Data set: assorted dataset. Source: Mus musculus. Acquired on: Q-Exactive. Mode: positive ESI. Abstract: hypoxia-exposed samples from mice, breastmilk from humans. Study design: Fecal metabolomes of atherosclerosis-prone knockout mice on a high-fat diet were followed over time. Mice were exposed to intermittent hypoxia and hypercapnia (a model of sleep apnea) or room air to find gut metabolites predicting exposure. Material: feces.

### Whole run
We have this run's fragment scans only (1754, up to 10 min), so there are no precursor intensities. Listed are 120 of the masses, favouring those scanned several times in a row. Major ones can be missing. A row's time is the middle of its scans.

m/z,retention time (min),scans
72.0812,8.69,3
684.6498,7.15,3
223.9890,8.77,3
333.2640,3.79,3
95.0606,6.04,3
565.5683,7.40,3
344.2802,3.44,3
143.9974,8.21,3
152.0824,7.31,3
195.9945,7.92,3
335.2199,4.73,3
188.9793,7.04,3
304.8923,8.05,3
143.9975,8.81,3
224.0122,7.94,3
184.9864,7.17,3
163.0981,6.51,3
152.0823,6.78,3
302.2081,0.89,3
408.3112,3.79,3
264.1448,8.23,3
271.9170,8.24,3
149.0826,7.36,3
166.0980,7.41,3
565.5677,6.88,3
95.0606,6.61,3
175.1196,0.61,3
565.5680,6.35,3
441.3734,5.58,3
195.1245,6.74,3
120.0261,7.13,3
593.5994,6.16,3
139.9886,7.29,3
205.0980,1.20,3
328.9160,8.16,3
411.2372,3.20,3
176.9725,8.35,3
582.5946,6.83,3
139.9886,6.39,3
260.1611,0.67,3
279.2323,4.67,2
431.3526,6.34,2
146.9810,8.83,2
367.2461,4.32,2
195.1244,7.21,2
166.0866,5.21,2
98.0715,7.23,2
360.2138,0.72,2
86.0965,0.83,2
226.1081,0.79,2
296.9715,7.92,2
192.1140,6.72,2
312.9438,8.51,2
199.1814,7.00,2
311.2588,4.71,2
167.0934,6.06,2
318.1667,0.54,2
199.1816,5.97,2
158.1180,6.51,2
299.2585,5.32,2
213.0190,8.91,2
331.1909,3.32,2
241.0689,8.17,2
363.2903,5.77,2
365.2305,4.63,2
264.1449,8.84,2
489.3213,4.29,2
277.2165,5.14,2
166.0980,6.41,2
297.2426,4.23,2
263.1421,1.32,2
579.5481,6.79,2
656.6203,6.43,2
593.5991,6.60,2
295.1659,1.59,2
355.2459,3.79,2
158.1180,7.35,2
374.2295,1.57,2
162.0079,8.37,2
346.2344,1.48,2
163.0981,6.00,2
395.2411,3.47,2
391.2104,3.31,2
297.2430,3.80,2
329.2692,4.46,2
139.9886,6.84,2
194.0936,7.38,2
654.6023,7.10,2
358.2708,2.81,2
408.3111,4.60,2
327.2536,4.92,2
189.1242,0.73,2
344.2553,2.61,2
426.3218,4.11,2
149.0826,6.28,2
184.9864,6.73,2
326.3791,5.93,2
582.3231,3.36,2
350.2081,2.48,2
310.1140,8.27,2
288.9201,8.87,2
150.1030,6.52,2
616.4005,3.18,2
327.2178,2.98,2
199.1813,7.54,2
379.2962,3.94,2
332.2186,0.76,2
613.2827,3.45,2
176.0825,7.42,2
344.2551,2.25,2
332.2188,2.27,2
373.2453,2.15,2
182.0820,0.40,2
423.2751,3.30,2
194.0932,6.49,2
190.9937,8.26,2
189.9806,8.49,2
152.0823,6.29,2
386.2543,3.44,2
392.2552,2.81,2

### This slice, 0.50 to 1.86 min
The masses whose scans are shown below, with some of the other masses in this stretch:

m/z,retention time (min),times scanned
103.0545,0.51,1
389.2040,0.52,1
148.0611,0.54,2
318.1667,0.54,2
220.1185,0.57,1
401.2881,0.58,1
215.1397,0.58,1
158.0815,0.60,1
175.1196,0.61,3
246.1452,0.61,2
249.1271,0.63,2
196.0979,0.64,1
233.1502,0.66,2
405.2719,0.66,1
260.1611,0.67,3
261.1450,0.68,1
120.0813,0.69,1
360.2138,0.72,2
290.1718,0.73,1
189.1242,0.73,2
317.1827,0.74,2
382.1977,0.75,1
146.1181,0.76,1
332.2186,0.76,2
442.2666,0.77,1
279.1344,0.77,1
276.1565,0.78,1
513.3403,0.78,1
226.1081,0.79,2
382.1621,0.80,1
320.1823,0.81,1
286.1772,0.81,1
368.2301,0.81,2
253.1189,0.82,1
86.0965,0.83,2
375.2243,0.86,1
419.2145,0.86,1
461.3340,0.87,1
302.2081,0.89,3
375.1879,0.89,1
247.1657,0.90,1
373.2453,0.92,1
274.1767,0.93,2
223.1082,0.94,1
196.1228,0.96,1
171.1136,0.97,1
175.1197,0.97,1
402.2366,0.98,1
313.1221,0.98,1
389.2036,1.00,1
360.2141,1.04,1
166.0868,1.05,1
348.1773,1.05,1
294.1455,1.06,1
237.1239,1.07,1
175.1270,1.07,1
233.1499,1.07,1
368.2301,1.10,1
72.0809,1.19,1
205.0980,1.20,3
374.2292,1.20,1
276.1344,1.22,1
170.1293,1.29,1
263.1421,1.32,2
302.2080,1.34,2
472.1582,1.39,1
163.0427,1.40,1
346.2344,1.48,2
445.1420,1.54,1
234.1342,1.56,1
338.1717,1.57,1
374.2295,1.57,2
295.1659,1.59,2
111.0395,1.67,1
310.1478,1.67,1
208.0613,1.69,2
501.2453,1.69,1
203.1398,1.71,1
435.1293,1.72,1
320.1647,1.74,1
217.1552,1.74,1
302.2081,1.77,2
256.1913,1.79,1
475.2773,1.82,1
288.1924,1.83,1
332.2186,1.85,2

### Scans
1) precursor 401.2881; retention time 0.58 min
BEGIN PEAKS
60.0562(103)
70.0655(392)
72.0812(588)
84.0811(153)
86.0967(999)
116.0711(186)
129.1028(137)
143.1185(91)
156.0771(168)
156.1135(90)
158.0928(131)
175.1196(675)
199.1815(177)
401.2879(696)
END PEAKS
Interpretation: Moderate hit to leucylisoleucylarginine, C(CCN=C(N)N)C(NC(=O)C(NC(=O)C(N)CC(C)C)C(C)CC)C(=O)O; C18H36N6O4 as [M+H]+. The formula is firmer than the structure. The isomer leucylleucylarginine (CC(C)CC(N)C(=O)NC(CC(C)C)C(=O)NC(CCCN=C(N)N)C(=O)O) fits about as well. Compound class: Organic Polymers / Polypeptides.
Annotated peaks:
70.0655 C4H8N+
72.0812 C4H10N+
84.0811 C5H10N+
86.0967 C5H12N+
116.0711 C5H10NO2+
129.1028 C6H13N2O+
156.0771 C6H10N3O2+
156.1135 C7H14N3O+
158.0928 C6H12N3O2+
175.1196 C6H15N4O2+
199.1815 C11H23N2O+
401.2879 C18H37N6O4+ (precursor)

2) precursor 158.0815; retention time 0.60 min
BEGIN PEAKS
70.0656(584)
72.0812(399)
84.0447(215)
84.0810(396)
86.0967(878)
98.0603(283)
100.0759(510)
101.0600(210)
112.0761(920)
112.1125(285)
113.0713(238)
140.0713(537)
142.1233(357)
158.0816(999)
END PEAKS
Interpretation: Ion C7H12NO3+, likely [M+H]+ of C7H11NO3; structure open. (p = 0.82).
Annotated peaks:
70.0656 C4H8N+
72.0812 C4H10N+
84.0447 C4H6NO+
84.0810 C5H10N+
86.0967 C5H12N+
98.0603 C5H8NO+
100.0759 C5H10NO+
101.0600 C5H9O2+
112.0761 C6H10NO+
140.0713 C7H10NO2+
158.0816 C7H12NO3+ (precursor)
Ranked candidates for C7H11NO3 [M+H]+:
2-[[(E)-pent-2-enoyl]amino]acetic acid, CCC=CC(=O)NCC(=O)O (in silico), p=0.06
N-acetylproline, CC(=O)N1CCCC1C(=O)O, p=0.05
4-imino-5-oxoheptanoic acid, CCC(=O)C(=N)CCC(=O)O, p=0.04
not listed, p=0.85

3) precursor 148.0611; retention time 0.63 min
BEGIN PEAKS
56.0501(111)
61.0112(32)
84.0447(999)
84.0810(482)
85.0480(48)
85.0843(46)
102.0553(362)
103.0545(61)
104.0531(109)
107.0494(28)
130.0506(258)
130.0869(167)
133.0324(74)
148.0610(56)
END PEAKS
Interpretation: The ion is C5H10NO4+. (p = 1.00). Likely class: Carboxylic acids and derivatives.
Annotated peaks:
56.0501 C3H6N+
84.0447 C4H6NO+
102.0553 C4H8NO2+
130.0506 C5H8NO3+
148.0610 C5H10NO4+ (precursor)

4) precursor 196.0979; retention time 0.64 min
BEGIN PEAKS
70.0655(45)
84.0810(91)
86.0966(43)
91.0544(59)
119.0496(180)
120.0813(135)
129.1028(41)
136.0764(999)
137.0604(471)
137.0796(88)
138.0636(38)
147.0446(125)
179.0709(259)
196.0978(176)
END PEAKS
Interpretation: [M+H]+ of C10H13NO3. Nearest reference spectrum Tyrosine methyl ester, COC(=O)C(N)Cc1ccc(O)cc1; the fit is partial, so an isomer is as likely. Compound class: Organic acids and derivatives / Carboxylic acids and derivatives.
Annotated peaks:
91.0544 C7H7+
119.0496 C8H7O+
136.0764 C8H10NO+
137.0604 C8H9O2+
147.0446 C9H7O2+
179.0709 C10H11O3+
196.0978 C10H14NO3+ (precursor)

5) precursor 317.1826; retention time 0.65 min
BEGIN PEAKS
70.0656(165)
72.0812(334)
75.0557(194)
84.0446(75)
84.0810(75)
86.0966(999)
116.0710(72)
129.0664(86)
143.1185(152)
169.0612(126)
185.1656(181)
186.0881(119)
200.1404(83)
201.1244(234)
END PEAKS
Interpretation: Ion C13H25N4O5+, likely [M+H]+ of C13H24N4O5; structure open. (p = 0.98). Likely class: Carboxylic acids and derivatives.
Annotated peaks:
70.0656 C4H8N+
72.0812 C4H10N+
75.0557 C2H7N2O+
84.0446 C4H6NO+
84.0810 C5H10N+
86.0966 C5H12N+
116.0710 C5H10NO2+
129.0664 C5H9N2O2+
143.1185 C7H15N2O+
169.0612 C7H9N2O3+
185.1656 C10H21N2O+
186.0881 C7H12N3O3+
200.1404 C9H18N3O2+
201.1244 C9H17N2O3+

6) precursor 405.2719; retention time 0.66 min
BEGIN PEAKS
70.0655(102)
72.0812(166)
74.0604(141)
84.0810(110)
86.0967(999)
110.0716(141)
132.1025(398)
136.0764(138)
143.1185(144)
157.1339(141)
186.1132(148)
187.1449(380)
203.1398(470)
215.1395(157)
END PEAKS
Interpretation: The ion is C18H37N4O6+. (p = 0.93).
Annotated peaks:
70.0655 C4H8N+
72.0812 C4H10N+
74.0604 C3H8NO+
84.0810 C5H10N+
86.0967 C5H12N+
110.0716 C5H8N3+
132.1025 C6H14NO2+
136.0764 C8H10NO+
143.1185 C7H15N2O+
157.1339 C8H17N2O+
186.1132 C9H16NO3+
187.1449 C9H19N2O2+
203.1398 C9H19N2O3+
215.1395 C10H19N2O3+

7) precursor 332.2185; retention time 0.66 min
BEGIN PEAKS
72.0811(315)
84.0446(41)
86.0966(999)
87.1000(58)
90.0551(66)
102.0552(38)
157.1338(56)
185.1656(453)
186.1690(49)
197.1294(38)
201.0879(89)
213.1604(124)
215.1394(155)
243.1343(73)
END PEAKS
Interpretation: Ion C15H30N3O5+, likely [M+H]+ of C15H29N3O5; structure open. (p = 0.97).
Annotated peaks:
72.0811 C4H10N+
84.0446 C4H6NO+
86.0966 C5H12N+
90.0551 C3H8NO2+
157.1338 C8H17N2O+
185.1656 C10H21N2O+
201.0879 C8H13N2O4+
213.1604 C11H21N2O2+
215.1394 C10H19N2O3+
243.1343 C11H19N2O4+
Ranked candidates for C15H29N3O5 [M+H]+:
Leu-Val-Thr, CC(C)CC(N)C(=O)NC(C(=O)NC(C(=O)O)C(C)O)C(C)C, p=0.09
Ile-Val-Thr, CCC(C)C(N)C(=O)NC(C(=O)NC(C(=O)O)C(C)O)C(C)C, p=0.03
not listed, p=0.88

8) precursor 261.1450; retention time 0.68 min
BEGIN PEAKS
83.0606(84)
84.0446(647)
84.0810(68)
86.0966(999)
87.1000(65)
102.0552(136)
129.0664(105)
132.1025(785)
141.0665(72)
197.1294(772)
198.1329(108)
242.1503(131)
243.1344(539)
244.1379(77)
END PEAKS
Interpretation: Ion C11H21N2O5+, likely [M+H]+ of C11H20N2O5; structure open. (p = 0.98). Likely class: Carboxylic acids and derivatives.
Annotated peaks:
83.0606 C4H7N2+
84.0446 C4H6NO+
84.0810 C5H10N+
86.0966 C5H12N+
102.0552 C4H8NO2+
129.0664 C5H9N2O2+
132.1025 C6H14NO2+
141.0665 C6H9N2O2+
197.1294 C10H17N2O2+
243.1344 C11H19N2O4+
Ranked candidates for C11H20N2O5 [M+H]+:
glutamylisoleucine, CCC(C)C(NC(=O)C(N)CCC(=O)O)C(=O)O, p=0.43
Glu-Leu, CC(C)CC(NC(=O)C(N)CCC(=O)O)C(=O)O, p=0.03
gamma-Glu-Ile, CCC(C)C(NC(=O)CCC(N)C(=O)O)C(=O)O, p=0.03
not listed, p=0.51

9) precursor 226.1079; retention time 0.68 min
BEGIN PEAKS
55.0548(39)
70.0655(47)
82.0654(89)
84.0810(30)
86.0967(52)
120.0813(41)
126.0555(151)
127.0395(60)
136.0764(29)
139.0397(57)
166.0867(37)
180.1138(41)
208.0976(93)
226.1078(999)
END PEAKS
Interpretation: Ion C11H16NO4+, likely [M+H]+ of C11H15NO4; structure open. (p = 0.82).
Annotated peaks:
55.0548 C4H7+
70.0655 C4H8N+
82.0654 C5H8N+
84.0810 C5H10N+
86.0967 C5H12N+
120.0813 C8H10N+
126.0555 C6H8NO2+
127.0395 C6H7O3+
136.0764 C8H10NO+
139.0397 C7H7O3+
166.0867 C9H12NO2+
208.0976 C11H14NO3+
226.1078 C11H16NO4+ (precursor)

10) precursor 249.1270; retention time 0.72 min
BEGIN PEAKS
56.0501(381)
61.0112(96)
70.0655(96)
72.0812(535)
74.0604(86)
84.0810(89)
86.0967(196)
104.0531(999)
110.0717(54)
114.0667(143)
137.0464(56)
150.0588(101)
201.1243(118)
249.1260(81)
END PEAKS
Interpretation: Level 2: met-val | C10H20N2O3S | [M+H]+ | CSCCC(N)C(=O)NC(C(=O)O)C(C)C. Belongs to Carboxylic acids and derivatives.
Annotated peaks:
56.0501 C3H6N+
61.0112 C2H5S+
70.0655 C4H8N+
72.0812 C4H10N+ valine immonium
74.0604 C3H8NO+
84.0810 C5H10N+
86.0967 C5H12N+
104.0531 C4H10NS+
201.1243 C9H17N2O3+
249.1260 C10H21N2O3S+ (precursor)

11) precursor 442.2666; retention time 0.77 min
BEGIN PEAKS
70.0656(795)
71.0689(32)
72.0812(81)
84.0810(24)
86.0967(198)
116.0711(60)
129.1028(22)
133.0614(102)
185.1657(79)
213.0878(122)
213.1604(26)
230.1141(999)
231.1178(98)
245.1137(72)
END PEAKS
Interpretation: Ion C20H36N5O6+, likely [M+H]+ of C20H35N5O6; structure open. (p = 0.98).
Annotated peaks:
70.0656 C4H8N+
72.0812 C4H10N+
86.0967 C5H12N+
116.0711 C5H10NO2+
133.0614 C4H9N2O3+
185.1657 C10H21N2O+
213.0878 C9H13N2O4+
230.1141 C9H16N3O4+
245.1137 C10H17N2O5+
Ranked candidates for C20H35N5O6 [M+H]+:
CC(C)CC(N)C(=O)NC(C(=O)N1CCCC1C(=O)NC(CC(N)=O)C(=O)O)C(C)C (in silico), p=0.07
CCC(C)C(N)C(=O)NC(C(=O)N1CCCC1C(=O)NC(CC(N)=O)C(=O)O)C(C)C (in silico), p=0.04
not listed, p=0.89

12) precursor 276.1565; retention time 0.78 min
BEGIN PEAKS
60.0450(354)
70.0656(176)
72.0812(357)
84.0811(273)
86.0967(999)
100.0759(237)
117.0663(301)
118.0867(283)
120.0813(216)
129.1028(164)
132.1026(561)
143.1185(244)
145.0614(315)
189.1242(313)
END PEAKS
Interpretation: Ion C11H22N3O5+, likely [M+H]+ of C11H21N3O5; structure open. (p = 0.96). Likely class: Carboxylic acids and derivatives.
Annotated peaks:
60.0450 C2H6NO+
70.0656 C4H8N+
72.0812 C4H10N+
84.0811 C5H10N+
86.0967 C5H12N+
100.0759 C5H10NO+
117.0663 C4H9N2O2+
118.0867 C5H12NO2+
120.0813 C8H10N+
129.1028 C6H13N2O+
132.1026 C6H14NO2+
143.1185 C7H15N2O+
145.0614 C5H9N2O3+
189.1242 C8H17N2O3+
Ranked candidates for C11H21N3O5 [M+H]+:
Ser-Gly-Leu, CC(C)CC(NC(=O)CNC(=O)C(N)CO)C(=O)O, p=0.45
Ser-Gly-Ile, CCC(C)C(NC(=O)CNC(=O)C(N)CO)C(=O)O, p=0.05
not listed, p=0.50

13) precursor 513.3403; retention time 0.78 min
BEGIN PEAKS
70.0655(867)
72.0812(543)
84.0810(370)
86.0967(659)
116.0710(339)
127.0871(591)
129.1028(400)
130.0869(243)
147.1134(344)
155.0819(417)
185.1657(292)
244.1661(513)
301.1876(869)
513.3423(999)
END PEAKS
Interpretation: Ion C24H45N6O6+, likely [M+H]+ of C24H44N6O6; structure open. (p = 0.94). Likely class: Polypeptides.
Annotated peaks:
70.0655 C4H8N+
72.0812 C4H10N+
84.0810 C5H10N+
86.0967 C5H12N+
116.0710 C5H10NO2+
127.0871 C6H11N2O+
129.1028 C6H13N2O+
130.0869 C6H12NO2+
147.1134 C6H15N2O2+
155.0819 C7H11N2O2+
185.1657 C10H21N2O+
244.1661 C11H22N3O3+
301.1876 C13H25N4O4+
513.3423 C24H45N6O6+ (precursor)

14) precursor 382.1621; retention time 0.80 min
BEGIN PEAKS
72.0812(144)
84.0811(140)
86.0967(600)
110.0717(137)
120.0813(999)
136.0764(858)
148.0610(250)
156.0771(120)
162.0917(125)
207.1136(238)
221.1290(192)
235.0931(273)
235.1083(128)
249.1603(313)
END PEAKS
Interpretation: Ion C17H24N3O7+, likely [M+H]+ of C17H23N3O7; structure open. (p = 0.98).
Annotated peaks:
72.0812 C4H10N+
84.0811 C5H10N+
86.0967 C5H12N+
110.0717 C5H8N3+
120.0813 C8H10N+
136.0764 C8H10NO+
148.0610 C5H10NO4+
156.0771 C6H10N3O2+
162.0917 C10H12NO+
207.1136 C11H15N2O2+
221.1290 C12H17N2O2+
235.0931 C8H15N2O6+
235.1083 C12H15N2O3+
249.1603 C14H21N2O2+

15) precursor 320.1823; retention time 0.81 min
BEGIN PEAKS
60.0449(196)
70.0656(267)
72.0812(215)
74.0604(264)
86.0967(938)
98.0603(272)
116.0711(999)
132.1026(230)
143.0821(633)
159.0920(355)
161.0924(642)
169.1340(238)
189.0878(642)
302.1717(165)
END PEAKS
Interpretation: Ion C13H26N3O6+, likely [M+H]+ of C13H25N3O6; structure open. (p = 0.99). Likely class: Carboxylic acids and derivatives.
Annotated peaks:
60.0449 C2H6NO+
70.0656 C4H8N+
72.0812 C4H10N+
74.0604 C3H8NO+
86.0967 C5H12N+
98.0603 C5H8NO+
116.0711 C5H10NO2+
132.1026 C6H14NO2+
143.0821 C6H11N2O2+
159.0920 C10H11N2+
161.0924 C6H13N2O3+
169.1340 C9H17N2O+
189.0878 C7H13N2O4+
302.1717 C13H24N3O5+
Ranked candidates for C13H25N3O6 [M+H]+:
Ser-Thr-Ile, CCC(C)C(NC(=O)C(NC(=O)C(N)CO)C(C)O)C(=O)O, p=0.11
Ser-Thr-Leu, CC(C)CC(NC(=O)C(NC(=O)C(N)CO)C(C)O)C(=O)O, p=0.09
not listed, p=0.80

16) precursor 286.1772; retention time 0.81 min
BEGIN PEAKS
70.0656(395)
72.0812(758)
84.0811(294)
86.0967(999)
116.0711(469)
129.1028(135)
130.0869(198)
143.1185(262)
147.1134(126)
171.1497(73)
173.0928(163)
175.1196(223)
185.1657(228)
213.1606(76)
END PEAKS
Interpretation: Ion C13H24N3O4+, likely [M+H]+ of C13H23N3O4; structure open. (p = 0.94). Likely class: Carboxylic acids and derivatives.
Annotated peaks:
70.0656 C4H8N+
72.0812 C4H10N+
84.0811 C5H10N+
86.0967 C5H12N+
116.0711 C5H10NO2+
129.1028 C6H13N2O+
130.0869 C6H12NO2+
143.1185 C7H15N2O+
147.1134 C6H15N2O2+
171.1497 C9H19N2O+
173.0928 C7H13N2O3+
185.1657 C10H21N2O+
213.1606 C11H21N2O2+

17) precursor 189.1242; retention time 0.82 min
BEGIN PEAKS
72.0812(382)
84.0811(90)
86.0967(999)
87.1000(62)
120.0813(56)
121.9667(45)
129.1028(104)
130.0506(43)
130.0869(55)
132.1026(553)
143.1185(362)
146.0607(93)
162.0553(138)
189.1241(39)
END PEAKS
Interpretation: The ion is C8H17N2O3+. (p = 1.00). Likely class: Carboxylic acids and derivatives.
Annotated peaks:
72.0812 C4H10N+
84.0811 C5H10N+
86.0967 C5H12N+
129.1028 C6H13N2O+
130.0506 C5H8NO3+
130.0869 C6H12NO2+
132.1026 C6H14NO2+
143.1185 C7H15N2O+
189.1241 C8H17N2O3+ (precursor)

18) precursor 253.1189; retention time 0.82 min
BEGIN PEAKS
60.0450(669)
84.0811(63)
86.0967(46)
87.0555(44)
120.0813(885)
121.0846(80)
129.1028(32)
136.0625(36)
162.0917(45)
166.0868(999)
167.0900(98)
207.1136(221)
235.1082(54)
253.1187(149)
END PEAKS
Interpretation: Ser-phe, C12H16N2O4, [M+H]+, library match (level 2). SMILES NC(CO)C(=O)NC(Cc1ccccc1)C(=O)O A positional isomer or stereoisomer could give the same spectrum. (Organic acids and derivatives / Carboxylic acids and derivatives).
Annotated peaks:
60.0450 C2H6NO+
84.0811 C5H10N+
86.0967 C5H12N+
87.0555 C3H7N2O+
120.0813 C8H10N+ phenylalanine immonium
129.1028 C6H13N2O+
162.0917 C10H12NO+
166.0868 C9H12NO2+
207.1136 C11H15N2O2+
235.1082 C12H15N2O3+
253.1187 C12H17N2O4+ (precursor)

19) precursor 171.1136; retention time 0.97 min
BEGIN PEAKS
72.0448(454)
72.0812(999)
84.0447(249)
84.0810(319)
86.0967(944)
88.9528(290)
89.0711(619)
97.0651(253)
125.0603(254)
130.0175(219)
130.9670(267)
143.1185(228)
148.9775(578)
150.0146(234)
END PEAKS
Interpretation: Ion formula probably C8H15N2O2+. (p = 0.80).
Annotated peaks:
72.0448 C3H6NO+
72.0812 C4H10N+
84.0447 C4H6NO+
84.0810 C5H10N+
86.0967 C5H12N+
89.0711 C3H9N2O+
97.0651 C6H9O+
125.0603 C7H9O2+
143.1185 C7H15N2O+

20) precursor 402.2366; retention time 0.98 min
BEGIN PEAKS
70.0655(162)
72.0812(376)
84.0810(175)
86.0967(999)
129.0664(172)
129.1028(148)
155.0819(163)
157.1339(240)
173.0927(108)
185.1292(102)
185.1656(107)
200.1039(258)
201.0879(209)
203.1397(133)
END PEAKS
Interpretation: Small ions: 173.0927 C7H13N2O3+, 157.1339 C8H17N2O+, 155.0819 C7H11N2O2+, 129.1028 C6H13N2O+, 129.0664 C5H9N2O2+, 86.0967 C5H12N+, 84.0810 C5H10N+, 72.0812 C4H10N+, 70.0655 C4H8N+.

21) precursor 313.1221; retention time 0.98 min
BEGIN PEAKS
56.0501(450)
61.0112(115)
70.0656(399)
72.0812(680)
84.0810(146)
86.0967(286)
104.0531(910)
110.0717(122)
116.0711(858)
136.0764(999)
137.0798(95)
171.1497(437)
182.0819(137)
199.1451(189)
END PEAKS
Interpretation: [M+H]+ of C14H20N2O4S; probably Methionyl-tyrosine, CSCCC(N)C(=O)NC(Cc1ccc(O)cc1)C(=O)O or a near isomer. (p = 0.76). Likely class: Carboxylic acids and derivatives.
Annotated peaks:
56.0501 C3H6N+
61.0112 C2H5S+
70.0656 C4H8N+
72.0812 C4H10N+
84.0810 C5H10N+
86.0967 C5H12N+
104.0531 C4H10NS+
116.0711 C5H10NO2+
136.0764 C8H10NO+
182.0819 C9H12NO3+
199.1451 C10H19N2O2+

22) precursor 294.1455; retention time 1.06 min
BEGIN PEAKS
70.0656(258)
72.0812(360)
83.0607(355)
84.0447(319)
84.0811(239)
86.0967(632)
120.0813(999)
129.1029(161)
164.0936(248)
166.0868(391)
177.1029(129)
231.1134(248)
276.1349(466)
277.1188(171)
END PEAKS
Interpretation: Tentatively Gln-Phe, NC(=O)CCC(N)C(=O)NC(Cc1ccccc1)C(=O)O or a related isomer (C14H19N3O4, [M+H]+). (p = 0.52). Likely class: Carboxylic acids and derivatives.
Annotated peaks:
70.0656 C4H8N+
72.0812 C4H10N+
83.0607 C4H7N2+
84.0447 C4H6NO+
84.0811 C5H10N+
86.0967 C5H12N+
120.0813 C8H10N+
129.1029 C6H13N2O+
166.0868 C9H12NO2+
177.1029 C10H13N2O+
231.1134 C13H15N2O2+
276.1349 C14H18N3O3+
277.1188 C14H17N2O4+
Ranked candidates for C14H19N3O4 [M+H]+:
Gln-Phe, NC(=O)CCC(N)C(=O)NC(Cc1ccccc1)C(=O)O, p=0.42
Phe-Gln, NC(=O)CCC(NC(=O)C(N)Cc1ccccc1)C(=O)O, p=0.03
not listed, p=0.55

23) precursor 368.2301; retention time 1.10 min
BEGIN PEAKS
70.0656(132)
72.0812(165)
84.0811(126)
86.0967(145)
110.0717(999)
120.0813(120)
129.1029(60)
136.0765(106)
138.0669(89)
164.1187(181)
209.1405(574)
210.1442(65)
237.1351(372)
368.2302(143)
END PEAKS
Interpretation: Ion C17H30N5O4+, likely [M+H]+ of C17H29N5O4; structure open. (p = 0.99).
Annotated peaks:
70.0656 C4H8N+
72.0812 C4H10N+
84.0811 C5H10N+
86.0967 C5H12N+
110.0717 C5H8N3+
120.0813 C8H10N+
129.1029 C6H13N2O+
136.0765 C8H10NO+
138.0669 C6H8N3O+
164.1187 C9H14N3+
209.1405 C10H17N4O+
237.1351 C11H17N4O2+
368.2302 C17H30N5O4+ (precursor)
Ranked candidates for C17H29N5O4 [M+H]+:
CCC(C)C(NC(=O)C(NC(=O)C(N)Cc1cnc[nH]1)C(C)C)C(=O)O, p=0.17
CC(C)CC(NC(=O)C(NC(=O)C(N)Cc1cnc[nH]1)C(C)C)C(=O)O, p=0.06
not listed, p=0.77

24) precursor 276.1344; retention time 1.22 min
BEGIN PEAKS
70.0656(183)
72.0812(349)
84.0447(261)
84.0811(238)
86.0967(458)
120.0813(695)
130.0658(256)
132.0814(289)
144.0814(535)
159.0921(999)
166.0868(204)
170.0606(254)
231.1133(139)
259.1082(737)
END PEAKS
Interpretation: Tentatively tryptophylalanine, CC(NC(=O)C(N)Cc1c[nH]c2ccccc12)C(=O)O or a related isomer (C14H17N3O3, [M+H]+). (p = 0.64). Likely class: Carboxylic acids and derivatives.
Annotated peaks:
70.0656 C4H8N+
72.0812 C4H10N+
84.0447 C4H6NO+
84.0811 C5H10N+
86.0967 C5H12N+
120.0813 C8H10N+
130.0658 C9H8N+
132.0814 C9H10N+
144.0814 C10H10N+
159.0921 C10H11N2+
166.0868 C9H12NO2+
170.0606 C11H8NO+
231.1133 C13H15N2O2+
259.1082 C14H15N2O3+

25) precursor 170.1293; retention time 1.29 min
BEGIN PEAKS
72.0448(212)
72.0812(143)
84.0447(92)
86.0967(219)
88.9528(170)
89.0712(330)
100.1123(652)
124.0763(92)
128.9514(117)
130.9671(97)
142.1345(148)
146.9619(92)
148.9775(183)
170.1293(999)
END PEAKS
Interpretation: Ion formula probably C8H16N3O+. The call may need more than this one scan. (p = 0.82).
Annotated peaks:
72.0448 C3H6NO+
72.0812 C4H10N+
84.0447 C4H6NO+
86.0967 C5H12N+
89.0712 C3H9N2O+
100.1123 C6H14N+
124.0763 C7H10NO+
142.1345 C7H16N3+
170.1293 C8H16N3O+ (precursor)
Ranked candidates for C8H15N3O [M+H]+:
2-amino-4-pentyl-1,4-dihydroimidazol-5-one, CCCCCC1N=C(N)NC1=O, p=0.35
2-amino-4-methyl-4-(2-methylpropyl)-1H-imidazol-5-one, CC(C)CC1(C)N=C(N)NC1=O, p=0.03
not listed, p=0.62

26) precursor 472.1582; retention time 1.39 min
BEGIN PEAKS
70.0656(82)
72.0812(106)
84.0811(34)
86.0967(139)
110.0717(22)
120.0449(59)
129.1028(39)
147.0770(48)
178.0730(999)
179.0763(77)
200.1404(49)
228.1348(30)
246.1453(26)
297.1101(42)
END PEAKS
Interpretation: Tentatively 10-Formyldihydrofolate, Nc1nc2c(c(=O)[nH]1)N=C(CN(C=O)c1ccc(C(=O)NC(CCC(=O)O)C(=O)O)cc1)CN2 (C20H21N7O7, [M+H]+). (p = 0.67). Likely class: Carboxylic acids and derivatives.
Annotated peaks:
70.0656 C4H8N+
72.0812 C4H10N+
86.0967 C5H12N+
120.0449 C7H6NO+
147.0770 C5H11N2O3+
178.0730 C7H8N5O+
Ranked candidates for C20H21N7O7 [M+H]+:
10-Formyldihydrofolate, Nc1nc2c(c(=O)[nH]1)N=C(CN(C=O)c1ccc(C(=O)NC(CCC(=O)O)C(=O)O)cc1)CN2, p=0.67
Nc1nc2c(c(=O)[nH]1)N=C(CNc1ccc(C(=O)NC(CCC(=O)OC=O)C(=O)O)cc1)CN2, p=0.07
Nc1nc2c(c(=O)[nH]1)N(C=O)C(CNc1ccc(C(=O)NC(CCC(=O)O)C(=O)O)cc1)C=N2, p=0.05
Nc1nc2c(c(=O)[nH]1)N=C(CNc1ccc(C(=O)N(C=O)C(CCC(=O)O)C(=O)O)cc1)CN2, p=0.04
not listed, p=0.17

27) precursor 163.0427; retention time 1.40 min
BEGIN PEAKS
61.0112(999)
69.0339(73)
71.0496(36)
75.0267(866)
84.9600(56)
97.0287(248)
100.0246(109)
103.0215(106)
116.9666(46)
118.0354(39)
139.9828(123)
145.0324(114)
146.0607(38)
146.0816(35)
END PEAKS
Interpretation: Tentatively 5-methylsulfanyl-3-oxopentanoic acid, CSCCC(=O)CC(=O)O (C6H10O3S, [M+H]+). (p = 0.51).
Annotated peaks:
61.0112 C2H5S+
69.0339 C4H5O+
75.0267 C3H7S+
97.0287 C5H5O2+
103.0215 C4H7OS+
145.0324 C6H9O2S+
Ranked candidates for C6H10O3S [M+H]+:
5-methylsulfanyl-3-oxopentanoic acid, CSCCC(=O)CC(=O)O, p=0.51
not listed, p=0.49

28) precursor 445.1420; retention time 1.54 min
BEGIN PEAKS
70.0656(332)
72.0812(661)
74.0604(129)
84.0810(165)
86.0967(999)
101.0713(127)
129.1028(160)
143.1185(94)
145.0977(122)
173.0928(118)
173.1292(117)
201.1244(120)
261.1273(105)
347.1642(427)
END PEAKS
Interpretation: Ion formula probably C15H30N2O9PS+. (p = 0.71).
Annotated peaks:
70.0656 C4H8N+
72.0812 C4H10N+
74.0604 C3H8NO+
84.0810 C5H10N+
86.0967 C5H12N+
101.0713 C4H9N2O+
129.1028 C6H13N2O+
143.1185 C7H15N2O+
145.0977 C6H13N2O2+
173.0928 C7H13N2O3+
173.1292 C8H17N2O2+
201.1244 C9H17N2O3+
261.1273 C11H21N2O3S+
347.1642 C15H27N2O5S+

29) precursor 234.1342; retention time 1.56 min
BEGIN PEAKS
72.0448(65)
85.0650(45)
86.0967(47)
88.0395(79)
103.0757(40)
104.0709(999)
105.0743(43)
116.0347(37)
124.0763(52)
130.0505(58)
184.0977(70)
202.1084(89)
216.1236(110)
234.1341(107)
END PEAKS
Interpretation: Tentatively Methyl pantothenate, COC(=O)CCNC(=O)C(O)C(C)(C)CO (C10H19NO5, [M+H]+). (p = 0.65). Likely class: Carboxylic acids and derivatives.
Annotated peaks:
72.0448 C3H6NO+
85.0650 C5H9O+
86.0967 C5H12N+
88.0395 C3H6NO2+
103.0757 C5H11O2+
104.0709 C4H10NO2+
124.0763 C7H10NO+
130.0505 C5H8NO3+
184.0977 C9H14NO3+
202.1084 C9H16NO4+
216.1236 C10H18NO4+
234.1341 C10H20NO5+ (precursor)
Ranked candidates for C10H19NO5 [M+H]+:
Methyl pantothenate, COC(=O)CCNC(=O)C(O)C(C)(C)CO, p=0.65
not listed, p=0.35

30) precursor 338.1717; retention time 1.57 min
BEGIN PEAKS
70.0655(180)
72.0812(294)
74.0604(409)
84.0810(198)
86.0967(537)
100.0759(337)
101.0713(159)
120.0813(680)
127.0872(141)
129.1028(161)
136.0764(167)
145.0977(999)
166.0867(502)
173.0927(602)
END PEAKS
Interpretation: Tentatively Thr-Ala-Phe, CC(NC(=O)C(N)C(C)O)C(=O)NC(Cc1ccccc1)C(=O)O or a related isomer (C16H23N3O5, [M+H]+). (p = 0.52).
Annotated peaks:
70.0655 C4H8N+
72.0812 C4H10N+
74.0604 C3H8NO+
84.0810 C5H10N+
86.0967 C5H12N+
100.0759 C5H10NO+
101.0713 C4H9N2O+
120.0813 C8H10N+
127.0872 C6H11N2O+
129.1028 C6H13N2O+
136.0764 C8H10NO+
145.0977 C6H13N2O2+
166.0867 C9H12NO2+
173.0927 C7H13N2O3+
Ranked candidates for C16H23N3O5 [M+H]+:
Thr-Ala-Phe, CC(NC(=O)C(N)C(C)O)C(=O)NC(Cc1ccccc1)C(=O)O, p=0.27
Ala-Thr-Phe, CC(N)C(=O)NC(C(=O)NC(Cc1ccccc1)C(=O)O)C(C)O, p=0.05
not listed, p=0.68

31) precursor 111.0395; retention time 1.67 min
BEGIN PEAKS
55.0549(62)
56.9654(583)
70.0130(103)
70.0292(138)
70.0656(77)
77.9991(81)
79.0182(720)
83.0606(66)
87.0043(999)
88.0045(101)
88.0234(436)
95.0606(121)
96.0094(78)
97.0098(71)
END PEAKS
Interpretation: Not annotated.

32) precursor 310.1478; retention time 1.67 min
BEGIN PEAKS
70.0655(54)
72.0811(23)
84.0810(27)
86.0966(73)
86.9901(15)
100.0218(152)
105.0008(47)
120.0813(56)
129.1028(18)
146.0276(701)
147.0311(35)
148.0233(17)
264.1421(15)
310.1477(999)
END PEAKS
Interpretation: Formula candidates: C16H24NO3S+ 0.86. If right, neutral C16H23NO3S, [M+H]+. Assuming C16H24NO3S+: fragments: 146.0276 C5H8NO2S+, 120.0813 C8H10N+, 105.0008 C3H5O2S+, 100.0218 C4H6NS+, 86.0966 C5H12N+, 70.0655 C4H8N+.

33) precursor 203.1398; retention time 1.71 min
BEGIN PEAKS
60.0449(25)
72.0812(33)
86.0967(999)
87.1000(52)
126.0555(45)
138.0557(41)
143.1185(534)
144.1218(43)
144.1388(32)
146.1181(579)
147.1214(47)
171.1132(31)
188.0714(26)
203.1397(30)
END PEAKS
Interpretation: Tentatively methyl (2S)-2-[(2-aminoacetyl)amino]-4-methylpentanoate, COC(=O)C(CC(C)C)NC(=O)CN or a related isomer (C9H18N2O3, [M+H]+). (p = 0.65). Likely class: Carboxylic acids and derivatives.
Annotated peaks:
86.0967 C5H12N+
126.0555 C6H8NO2+
143.1185 C7H15N2O+
146.1181 C7H16NO2+
203.1397 C9H19N2O3+ (precursor)

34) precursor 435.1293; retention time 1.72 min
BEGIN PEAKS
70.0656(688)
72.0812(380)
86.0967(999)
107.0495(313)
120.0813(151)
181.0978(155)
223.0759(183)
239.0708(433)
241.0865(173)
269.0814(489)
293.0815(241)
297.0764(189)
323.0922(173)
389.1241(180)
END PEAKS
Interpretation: Neutral losses: CH2O2 to 389.1241. Small ions: 120.0813 C8H10N+, 107.0495 C7H7O+, 86.0967 C5H12N+, 72.0812 C4H10N+, 70.0656 C4H8N+.

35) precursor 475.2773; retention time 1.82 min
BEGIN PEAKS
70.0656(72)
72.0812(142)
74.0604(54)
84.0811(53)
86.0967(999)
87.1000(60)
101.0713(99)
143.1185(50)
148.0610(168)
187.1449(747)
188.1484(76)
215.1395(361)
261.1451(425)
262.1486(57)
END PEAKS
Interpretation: Ion C21H39N4O8+, likely [M+H]+ of C21H38N4O8; structure open. (p = 0.89).
Annotated peaks:
70.0656 C4H8N+
72.0812 C4H10N+
74.0604 C3H8NO+
84.0811 C5H10N+
86.0967 C5H12N+
101.0713 C4H9N2O+
143.1185 C7H15N2O+
148.0610 C5H10NO4+
187.1449 C9H19N2O2+
215.1395 C10H19N2O3+
261.1451 C11H21N2O5+

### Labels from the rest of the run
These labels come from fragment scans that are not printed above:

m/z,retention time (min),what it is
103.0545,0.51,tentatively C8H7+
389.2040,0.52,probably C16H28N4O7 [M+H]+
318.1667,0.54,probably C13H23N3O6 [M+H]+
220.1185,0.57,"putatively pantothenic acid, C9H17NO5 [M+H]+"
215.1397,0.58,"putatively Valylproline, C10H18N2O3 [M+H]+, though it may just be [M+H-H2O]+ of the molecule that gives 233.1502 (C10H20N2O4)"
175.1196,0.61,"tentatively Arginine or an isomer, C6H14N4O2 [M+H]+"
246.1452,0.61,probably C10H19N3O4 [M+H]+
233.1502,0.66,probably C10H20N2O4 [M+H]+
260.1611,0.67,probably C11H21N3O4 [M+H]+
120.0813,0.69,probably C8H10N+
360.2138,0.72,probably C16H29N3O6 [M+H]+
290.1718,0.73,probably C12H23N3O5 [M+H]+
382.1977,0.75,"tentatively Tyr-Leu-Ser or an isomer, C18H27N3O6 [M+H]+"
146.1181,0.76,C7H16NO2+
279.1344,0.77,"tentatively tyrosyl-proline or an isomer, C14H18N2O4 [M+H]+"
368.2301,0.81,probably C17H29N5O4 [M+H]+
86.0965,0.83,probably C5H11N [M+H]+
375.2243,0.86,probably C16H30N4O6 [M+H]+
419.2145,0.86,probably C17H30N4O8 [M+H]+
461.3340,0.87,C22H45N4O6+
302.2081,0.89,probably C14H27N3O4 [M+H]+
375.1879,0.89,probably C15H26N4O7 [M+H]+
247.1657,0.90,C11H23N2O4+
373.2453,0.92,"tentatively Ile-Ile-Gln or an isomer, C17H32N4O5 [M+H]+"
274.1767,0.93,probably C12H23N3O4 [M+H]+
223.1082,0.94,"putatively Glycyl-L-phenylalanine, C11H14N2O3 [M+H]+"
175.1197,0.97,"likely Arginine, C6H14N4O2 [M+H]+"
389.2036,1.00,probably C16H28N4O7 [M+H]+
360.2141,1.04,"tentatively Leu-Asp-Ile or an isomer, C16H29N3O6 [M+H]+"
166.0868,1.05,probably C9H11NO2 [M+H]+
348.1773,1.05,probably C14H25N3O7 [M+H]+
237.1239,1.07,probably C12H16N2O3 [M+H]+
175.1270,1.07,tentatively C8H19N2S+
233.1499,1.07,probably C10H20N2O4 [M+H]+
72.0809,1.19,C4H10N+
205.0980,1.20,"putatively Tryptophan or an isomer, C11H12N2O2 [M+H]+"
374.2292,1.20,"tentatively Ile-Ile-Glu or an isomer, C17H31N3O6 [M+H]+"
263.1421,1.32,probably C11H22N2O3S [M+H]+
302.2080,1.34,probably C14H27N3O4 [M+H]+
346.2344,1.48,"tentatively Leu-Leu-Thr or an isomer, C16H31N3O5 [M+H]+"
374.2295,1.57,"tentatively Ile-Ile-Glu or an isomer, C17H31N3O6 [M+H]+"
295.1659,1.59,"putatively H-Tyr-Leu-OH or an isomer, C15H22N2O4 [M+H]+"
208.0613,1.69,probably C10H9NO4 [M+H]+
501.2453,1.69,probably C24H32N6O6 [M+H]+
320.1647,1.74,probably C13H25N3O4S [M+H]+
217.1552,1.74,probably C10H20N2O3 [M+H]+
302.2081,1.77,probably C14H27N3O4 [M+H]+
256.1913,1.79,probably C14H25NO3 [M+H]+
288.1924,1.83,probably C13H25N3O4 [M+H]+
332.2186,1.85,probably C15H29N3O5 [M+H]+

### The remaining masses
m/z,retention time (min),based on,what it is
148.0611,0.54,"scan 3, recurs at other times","C5H10NO4+ (perhaps background, or a peak's tail)"
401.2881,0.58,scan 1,"tentatively leucylisoleucylarginine or an isomer, C18H36N6O4 [M+H]+"
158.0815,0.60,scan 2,probably C7H11NO3 [M+H]+
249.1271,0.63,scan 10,"putatively met-val, C10H20N2O3S [M+H]+"
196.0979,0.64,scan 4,"tentatively Tyrosine methyl ester or an isomer, C10H13NO3 [M+H]+"
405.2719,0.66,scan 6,C18H37N4O6+
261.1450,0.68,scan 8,probably C11H20N2O5 [M+H]+
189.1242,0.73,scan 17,C8H17N2O3+
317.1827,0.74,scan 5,probably C13H24N4O5 [M+H]+
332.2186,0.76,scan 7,probably C15H29N3O5 [M+H]+
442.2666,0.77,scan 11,probably C20H35N5O6 [M+H]+
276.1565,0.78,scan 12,probably C11H21N3O5 [M+H]+
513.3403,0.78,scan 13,probably C24H44N6O6 [M+H]+
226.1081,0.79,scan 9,probably C11H15NO4 [M+H]+
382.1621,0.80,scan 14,probably C17H23N3O7 [M+H]+
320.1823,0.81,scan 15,probably C13H25N3O6 [M+H]+
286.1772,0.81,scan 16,probably C13H23N3O4 [M+H]+
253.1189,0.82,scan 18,"putatively Ser-phe, C12H16N2O4 [M+H]+"
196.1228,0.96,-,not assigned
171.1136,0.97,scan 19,tentatively C8H15N2O2+
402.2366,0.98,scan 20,not assigned
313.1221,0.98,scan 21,"likely Methionyl-tyrosine or an isomer, C14H20N2O4S [M+H]+"
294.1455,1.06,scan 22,"tentatively Gln-Phe or an isomer, C14H19N3O4 [M+H]+"
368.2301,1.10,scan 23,probably C17H29N5O4 [M+H]+
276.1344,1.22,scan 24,"tentatively tryptophylalanine or an isomer, C14H17N3O3 [M+H]+"
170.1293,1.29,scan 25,tentatively C8H16N3O+
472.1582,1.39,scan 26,"tentatively 10-Formyldihydrofolate, C20H21N7O7 [M+H]+"
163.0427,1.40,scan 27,"tentatively 5-methylsulfanyl-3-oxopentanoic acid, C6H10O3S [M+H]+"
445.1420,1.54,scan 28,tentatively C15H30N2O9PS+
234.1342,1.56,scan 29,"tentatively Methyl pantothenate, C10H19NO5 [M+H]+"
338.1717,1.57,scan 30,"tentatively Thr-Ala-Phe or an isomer, C16H23N3O5 [M+H]+"
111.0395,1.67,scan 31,not assigned
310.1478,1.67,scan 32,not assigned
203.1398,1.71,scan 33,"tentatively methyl (2S)-2-[(2-aminoacetyl)amino]-4-methylpentanoate or an isomer, C9H18N2O3 [M+H]+"
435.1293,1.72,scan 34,not assigned
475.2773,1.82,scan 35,probably C21H38N4O8 [M+H]+